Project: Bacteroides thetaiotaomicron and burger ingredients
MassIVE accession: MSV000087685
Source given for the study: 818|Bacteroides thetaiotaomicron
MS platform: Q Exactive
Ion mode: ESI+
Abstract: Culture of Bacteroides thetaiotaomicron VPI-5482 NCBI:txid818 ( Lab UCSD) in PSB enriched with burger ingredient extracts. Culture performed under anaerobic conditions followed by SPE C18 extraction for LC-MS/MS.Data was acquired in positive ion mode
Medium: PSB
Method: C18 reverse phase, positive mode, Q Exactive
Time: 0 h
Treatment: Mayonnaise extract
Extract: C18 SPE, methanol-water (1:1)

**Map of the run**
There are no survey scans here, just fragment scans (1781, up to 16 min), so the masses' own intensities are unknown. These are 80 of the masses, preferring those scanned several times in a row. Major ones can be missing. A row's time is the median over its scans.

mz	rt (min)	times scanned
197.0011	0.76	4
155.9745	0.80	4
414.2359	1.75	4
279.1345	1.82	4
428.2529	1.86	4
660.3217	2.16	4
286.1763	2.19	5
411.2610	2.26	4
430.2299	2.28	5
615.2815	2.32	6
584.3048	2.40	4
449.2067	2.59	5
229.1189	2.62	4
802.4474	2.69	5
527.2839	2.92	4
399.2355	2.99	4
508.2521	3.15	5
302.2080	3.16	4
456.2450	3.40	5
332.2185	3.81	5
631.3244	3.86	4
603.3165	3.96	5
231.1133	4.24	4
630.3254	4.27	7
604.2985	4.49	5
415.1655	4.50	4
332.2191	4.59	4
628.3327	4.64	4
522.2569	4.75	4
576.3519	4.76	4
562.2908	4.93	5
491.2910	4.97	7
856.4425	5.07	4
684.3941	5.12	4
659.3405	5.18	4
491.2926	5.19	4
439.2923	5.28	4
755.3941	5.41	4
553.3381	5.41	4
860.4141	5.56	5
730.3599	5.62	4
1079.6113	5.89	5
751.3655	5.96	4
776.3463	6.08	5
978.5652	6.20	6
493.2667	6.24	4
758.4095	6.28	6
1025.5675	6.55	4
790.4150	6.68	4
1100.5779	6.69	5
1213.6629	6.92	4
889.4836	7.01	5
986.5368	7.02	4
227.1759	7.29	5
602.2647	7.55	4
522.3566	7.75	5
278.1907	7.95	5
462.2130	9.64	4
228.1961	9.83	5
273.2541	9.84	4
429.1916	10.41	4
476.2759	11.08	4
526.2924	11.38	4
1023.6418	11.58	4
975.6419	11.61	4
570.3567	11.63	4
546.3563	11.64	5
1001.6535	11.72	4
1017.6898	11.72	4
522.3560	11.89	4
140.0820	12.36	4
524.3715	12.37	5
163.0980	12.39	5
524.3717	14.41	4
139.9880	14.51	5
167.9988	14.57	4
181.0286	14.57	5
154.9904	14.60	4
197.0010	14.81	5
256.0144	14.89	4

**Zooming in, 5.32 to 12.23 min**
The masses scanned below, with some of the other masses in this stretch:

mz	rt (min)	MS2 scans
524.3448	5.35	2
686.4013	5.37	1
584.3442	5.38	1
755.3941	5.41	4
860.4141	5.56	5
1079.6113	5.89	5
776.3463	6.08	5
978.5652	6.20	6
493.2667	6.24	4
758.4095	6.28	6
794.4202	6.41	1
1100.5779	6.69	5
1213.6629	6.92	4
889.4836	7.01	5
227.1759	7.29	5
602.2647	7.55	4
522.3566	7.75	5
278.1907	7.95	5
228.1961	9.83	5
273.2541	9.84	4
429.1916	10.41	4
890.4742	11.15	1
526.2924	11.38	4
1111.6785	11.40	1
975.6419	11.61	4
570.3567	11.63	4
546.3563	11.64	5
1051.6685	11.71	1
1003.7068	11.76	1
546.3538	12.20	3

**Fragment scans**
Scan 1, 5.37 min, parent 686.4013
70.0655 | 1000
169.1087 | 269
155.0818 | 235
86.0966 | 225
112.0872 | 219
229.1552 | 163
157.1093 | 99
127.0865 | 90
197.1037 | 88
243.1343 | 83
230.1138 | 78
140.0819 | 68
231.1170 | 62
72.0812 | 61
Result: Ion formula probably C33H52N9O7+. This scan alone may not settle the call. Confidence 0.74.
Fragment ions: 70.0655 C4H8N+; 72.0812 C4H10N+; 86.0966 C5H12N+; 112.0872 C5H10N3+; 127.0865 C6H11N2O+; 140.0819 C6H10N3O+; 155.0818 C7H11N2O2+; 157.1093 C6H13N4O+; 169.1087 C7H13N4O+; 197.1037 C8H13N4O2+; 229.1552 C11H21N2O3+; 230.1138 C9H16N3O4+; 243.1343 C11H19N2O4+
Possible structures for C33H51N9O7 [M+H]+ (probability): CCC(C)C(NC(=O)C1CCCN1C(=O)C(Cc1ccccc1)NC(=O)C1CCCN1C(=O)CNC(=O)C(N)CCCNC(=N)N)C(=O)O, p=0.30; none of these, p=0.70

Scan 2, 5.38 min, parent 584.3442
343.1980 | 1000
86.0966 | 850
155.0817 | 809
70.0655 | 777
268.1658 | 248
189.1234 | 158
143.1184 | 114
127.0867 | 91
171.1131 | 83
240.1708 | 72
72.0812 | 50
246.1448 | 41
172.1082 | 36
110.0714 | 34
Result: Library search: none. Candidate ion formulas, none certain: C31H46N5O6+, score 0.10. Low-mass fragments fit 171.1131 C8H15N2O2+, 155.0817 C7H11N2O2+, 143.1184 C7H15N2O+, 127.0867 C6H11N2O+, 86.0966 C5H12N+, 72.0812 C4H10N+, 70.0655 C4H8N+.

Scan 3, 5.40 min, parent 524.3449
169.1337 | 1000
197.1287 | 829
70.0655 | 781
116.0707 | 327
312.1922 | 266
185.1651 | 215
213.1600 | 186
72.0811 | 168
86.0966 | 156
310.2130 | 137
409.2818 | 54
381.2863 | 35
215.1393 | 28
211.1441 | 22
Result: [M+H]+ of C26H45N5O6; a weak lead is CC(C)CC(NC(=O)C(N)C(C)C)C(=O)N1CCCC1C(=O)NC(C(=O)N1CCCC1C(=O)O)C(C)C or something close to it. Confidence 0.61.
Fragment ions: 70.0655 C4H8N+; 72.0811 C4H10N+; 86.0966 C5H12N+; 116.0707 C5H10NO2+; 169.1337 C9H17N2O+; 185.1651 C10H21N2O+; 197.1287 C10H17N2O2+; 213.1600 C11H21N2O2+; 310.2130 C16H28N3O3+; 312.1922 C15H26N3O4+; 409.2818 C21H37N4O4+

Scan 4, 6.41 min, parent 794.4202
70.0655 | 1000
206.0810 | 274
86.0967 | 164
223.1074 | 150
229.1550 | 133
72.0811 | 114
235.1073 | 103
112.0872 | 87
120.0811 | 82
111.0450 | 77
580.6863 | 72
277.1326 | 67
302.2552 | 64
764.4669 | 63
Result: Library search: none. Formula: undetermined. Low-mass fragments fit 120.0811 C8H10N+, 112.0872 C5H10N3+, 86.0967 C5H12N+, 72.0811 C4H10N+, 70.0655 C4H8N+.

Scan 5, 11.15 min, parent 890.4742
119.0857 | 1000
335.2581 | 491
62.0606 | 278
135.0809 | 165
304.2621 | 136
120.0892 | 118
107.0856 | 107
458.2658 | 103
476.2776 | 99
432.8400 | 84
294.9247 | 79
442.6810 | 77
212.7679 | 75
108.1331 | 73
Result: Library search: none. Formula: undetermined. Low-mass fragments fit 135.0809 C9H11O+, 119.0857 C9H11+, 107.0856 C8H11+, 62.0606 C2H8NO+.

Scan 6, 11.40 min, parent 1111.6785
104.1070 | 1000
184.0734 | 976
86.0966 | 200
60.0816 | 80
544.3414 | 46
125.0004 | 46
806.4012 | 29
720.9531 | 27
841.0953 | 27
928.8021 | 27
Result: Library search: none. Formula: undetermined. Low-mass fragments fit 104.1070 C5H14NO+, 86.0966 C5H12N+.

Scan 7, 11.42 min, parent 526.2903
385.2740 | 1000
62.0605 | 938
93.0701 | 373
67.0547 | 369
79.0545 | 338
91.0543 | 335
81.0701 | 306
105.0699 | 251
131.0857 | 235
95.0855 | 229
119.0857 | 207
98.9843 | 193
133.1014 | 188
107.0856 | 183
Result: Probably LPE 22:6, C27H44NO7P, as [M+H]+. Confidence 0.84.
Fragment ions: 62.0605 C2H8NO+; 67.0547 C5H7+; 79.0545 C6H7+; 81.0701 C6H9+; 91.0543 C7H7+; 93.0701 C7H9+; 95.0855 C7H11+; 98.9843 H4O4P+; 105.0699 C8H9+; 107.0856 C8H11+; 119.0857 C9H11+; 131.0857 C10H11+; 133.1014 C10H13+; 385.2740 C25H37O3+

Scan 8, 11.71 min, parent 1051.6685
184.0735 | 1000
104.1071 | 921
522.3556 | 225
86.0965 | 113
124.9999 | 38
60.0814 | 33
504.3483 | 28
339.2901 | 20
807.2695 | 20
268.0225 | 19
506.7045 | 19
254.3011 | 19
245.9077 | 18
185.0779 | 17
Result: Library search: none. Formula: undetermined. Low-mass fragments fit 104.1071 C5H14NO+, 86.0965 C5H12N+.

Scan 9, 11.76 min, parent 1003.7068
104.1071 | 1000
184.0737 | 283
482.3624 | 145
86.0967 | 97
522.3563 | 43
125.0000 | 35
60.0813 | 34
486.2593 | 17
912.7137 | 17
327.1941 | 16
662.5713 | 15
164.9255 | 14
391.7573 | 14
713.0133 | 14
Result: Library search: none. Formula: undetermined. Low-mass fragments fit 104.1071 C5H14NO+, 86.0967 C5H12N+.

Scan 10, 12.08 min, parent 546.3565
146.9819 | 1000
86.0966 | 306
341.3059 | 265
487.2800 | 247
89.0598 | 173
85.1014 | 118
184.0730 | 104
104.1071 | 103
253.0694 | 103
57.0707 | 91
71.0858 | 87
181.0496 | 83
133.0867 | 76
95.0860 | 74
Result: Likely formula C26H54NO7P ([M+Na]+, ion C26H54NNaO7P+). Confidence 0.96.
Fragment ions: 57.0707 C4H9+; 71.0858 C5H11+; 85.1014 C6H13+; 86.0966 C5H12N+; 95.0860 C7H11+; 104.1071 C5H14NO+; 146.9819 C2H5NaO4P+; 181.0496 C9H9O4+; 341.3059 C21H41O3+; 487.2800 C23H45NaO7P+ (loss of C3H9N)

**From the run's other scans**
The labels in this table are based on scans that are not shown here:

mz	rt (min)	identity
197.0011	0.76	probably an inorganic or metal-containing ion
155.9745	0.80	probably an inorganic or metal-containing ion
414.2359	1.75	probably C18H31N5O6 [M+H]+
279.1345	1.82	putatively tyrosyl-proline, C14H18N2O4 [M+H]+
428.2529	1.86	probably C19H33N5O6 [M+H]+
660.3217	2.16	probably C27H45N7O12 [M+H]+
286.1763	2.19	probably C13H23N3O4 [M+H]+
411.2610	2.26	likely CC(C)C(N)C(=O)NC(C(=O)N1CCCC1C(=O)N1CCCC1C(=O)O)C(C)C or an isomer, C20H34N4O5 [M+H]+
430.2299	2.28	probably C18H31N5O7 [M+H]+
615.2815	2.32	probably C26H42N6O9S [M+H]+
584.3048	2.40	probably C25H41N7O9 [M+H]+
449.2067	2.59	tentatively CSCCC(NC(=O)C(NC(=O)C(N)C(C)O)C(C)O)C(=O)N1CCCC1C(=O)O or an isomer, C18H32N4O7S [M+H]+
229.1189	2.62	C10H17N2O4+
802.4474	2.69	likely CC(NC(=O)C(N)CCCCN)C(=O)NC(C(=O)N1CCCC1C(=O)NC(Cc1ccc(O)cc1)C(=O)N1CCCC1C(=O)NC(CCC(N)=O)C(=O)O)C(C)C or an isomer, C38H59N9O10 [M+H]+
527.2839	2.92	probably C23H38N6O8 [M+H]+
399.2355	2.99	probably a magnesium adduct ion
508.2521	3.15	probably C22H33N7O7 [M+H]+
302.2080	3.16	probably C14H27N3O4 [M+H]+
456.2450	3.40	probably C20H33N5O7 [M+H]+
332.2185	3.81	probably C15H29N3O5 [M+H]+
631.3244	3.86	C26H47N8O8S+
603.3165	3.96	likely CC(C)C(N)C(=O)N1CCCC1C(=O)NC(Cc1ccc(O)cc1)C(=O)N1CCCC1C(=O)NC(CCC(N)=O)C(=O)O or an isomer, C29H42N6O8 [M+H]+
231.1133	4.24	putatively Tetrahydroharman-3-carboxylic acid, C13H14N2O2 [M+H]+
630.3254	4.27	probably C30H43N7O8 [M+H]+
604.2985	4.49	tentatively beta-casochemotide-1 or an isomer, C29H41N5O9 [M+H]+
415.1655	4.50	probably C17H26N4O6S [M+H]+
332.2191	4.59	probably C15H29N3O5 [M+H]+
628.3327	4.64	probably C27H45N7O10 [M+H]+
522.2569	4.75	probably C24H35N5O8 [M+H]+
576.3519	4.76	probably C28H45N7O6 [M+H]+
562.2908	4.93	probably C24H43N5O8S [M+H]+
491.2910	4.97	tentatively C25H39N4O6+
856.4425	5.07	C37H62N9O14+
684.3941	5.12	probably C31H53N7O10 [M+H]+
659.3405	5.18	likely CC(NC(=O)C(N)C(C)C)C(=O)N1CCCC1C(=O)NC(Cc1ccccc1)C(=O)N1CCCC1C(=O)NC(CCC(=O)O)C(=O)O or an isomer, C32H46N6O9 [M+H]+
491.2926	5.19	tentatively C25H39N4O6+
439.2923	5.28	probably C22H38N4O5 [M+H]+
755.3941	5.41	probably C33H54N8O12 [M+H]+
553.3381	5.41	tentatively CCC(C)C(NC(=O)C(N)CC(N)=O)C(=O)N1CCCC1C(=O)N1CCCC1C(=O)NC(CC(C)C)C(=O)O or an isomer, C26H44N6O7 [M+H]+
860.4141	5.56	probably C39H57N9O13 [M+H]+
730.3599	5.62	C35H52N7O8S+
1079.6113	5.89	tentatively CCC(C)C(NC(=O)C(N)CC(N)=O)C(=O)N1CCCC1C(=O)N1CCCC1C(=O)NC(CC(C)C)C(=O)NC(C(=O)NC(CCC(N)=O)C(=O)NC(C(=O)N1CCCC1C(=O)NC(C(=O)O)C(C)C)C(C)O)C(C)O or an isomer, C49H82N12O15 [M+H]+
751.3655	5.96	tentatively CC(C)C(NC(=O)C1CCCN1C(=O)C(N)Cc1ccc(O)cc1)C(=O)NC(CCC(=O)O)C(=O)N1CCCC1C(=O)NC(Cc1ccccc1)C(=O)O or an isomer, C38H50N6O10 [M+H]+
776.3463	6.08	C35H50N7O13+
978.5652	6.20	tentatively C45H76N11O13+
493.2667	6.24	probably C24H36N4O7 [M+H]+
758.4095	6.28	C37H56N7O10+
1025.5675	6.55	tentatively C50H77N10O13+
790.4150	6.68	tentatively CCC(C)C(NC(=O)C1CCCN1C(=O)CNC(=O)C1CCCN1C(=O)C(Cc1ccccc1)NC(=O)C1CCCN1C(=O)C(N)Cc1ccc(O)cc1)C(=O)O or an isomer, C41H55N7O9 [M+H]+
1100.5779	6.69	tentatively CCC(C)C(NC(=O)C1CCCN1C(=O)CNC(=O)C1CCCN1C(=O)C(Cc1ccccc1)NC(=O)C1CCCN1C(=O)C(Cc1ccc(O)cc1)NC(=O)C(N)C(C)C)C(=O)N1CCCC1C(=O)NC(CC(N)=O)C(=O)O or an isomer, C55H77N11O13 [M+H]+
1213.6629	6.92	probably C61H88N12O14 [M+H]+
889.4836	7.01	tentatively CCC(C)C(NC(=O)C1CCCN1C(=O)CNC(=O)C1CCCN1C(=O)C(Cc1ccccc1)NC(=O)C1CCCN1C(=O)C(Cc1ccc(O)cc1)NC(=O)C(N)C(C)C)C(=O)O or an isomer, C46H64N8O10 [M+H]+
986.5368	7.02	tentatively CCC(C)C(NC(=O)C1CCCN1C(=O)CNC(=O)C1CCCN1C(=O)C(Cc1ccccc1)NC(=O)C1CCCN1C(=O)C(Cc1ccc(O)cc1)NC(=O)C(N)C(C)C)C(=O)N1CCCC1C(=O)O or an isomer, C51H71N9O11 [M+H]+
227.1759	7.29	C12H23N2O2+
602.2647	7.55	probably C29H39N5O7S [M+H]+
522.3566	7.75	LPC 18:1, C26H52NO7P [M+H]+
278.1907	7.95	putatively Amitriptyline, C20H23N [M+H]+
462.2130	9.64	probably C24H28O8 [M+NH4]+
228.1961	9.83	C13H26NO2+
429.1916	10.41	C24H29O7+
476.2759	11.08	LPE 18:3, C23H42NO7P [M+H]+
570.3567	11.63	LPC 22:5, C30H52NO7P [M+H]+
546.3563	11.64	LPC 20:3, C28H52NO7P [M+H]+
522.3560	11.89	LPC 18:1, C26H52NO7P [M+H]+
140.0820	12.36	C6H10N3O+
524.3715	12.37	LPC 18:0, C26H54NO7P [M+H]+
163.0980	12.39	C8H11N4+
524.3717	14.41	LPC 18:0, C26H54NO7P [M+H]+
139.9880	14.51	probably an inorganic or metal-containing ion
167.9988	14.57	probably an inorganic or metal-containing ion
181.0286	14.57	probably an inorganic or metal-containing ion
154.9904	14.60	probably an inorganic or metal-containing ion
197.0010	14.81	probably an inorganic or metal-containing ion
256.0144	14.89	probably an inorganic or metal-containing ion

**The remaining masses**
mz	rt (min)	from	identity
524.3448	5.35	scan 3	tentatively CC(C)CC(NC(=O)C(N)C(C)C)C(=O)N1CCCC1C(=O)NC(C(=O)N1CCCC1C(=O)O)C(C)C or an isomer, C26H45N5O6 [M+H]+
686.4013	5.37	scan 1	tentatively C33H52N9O7+
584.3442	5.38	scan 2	unknown
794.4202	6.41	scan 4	unknown
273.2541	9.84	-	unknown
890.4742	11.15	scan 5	unknown
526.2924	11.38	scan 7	likely LPE 22:6, C27H44NO7P [M+H]+
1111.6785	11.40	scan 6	unknown
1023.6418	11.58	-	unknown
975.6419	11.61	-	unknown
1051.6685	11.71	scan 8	unknown
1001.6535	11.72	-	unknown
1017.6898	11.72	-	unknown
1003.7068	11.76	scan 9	unknown
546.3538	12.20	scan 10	probably C26H54NO7P [M+Na]+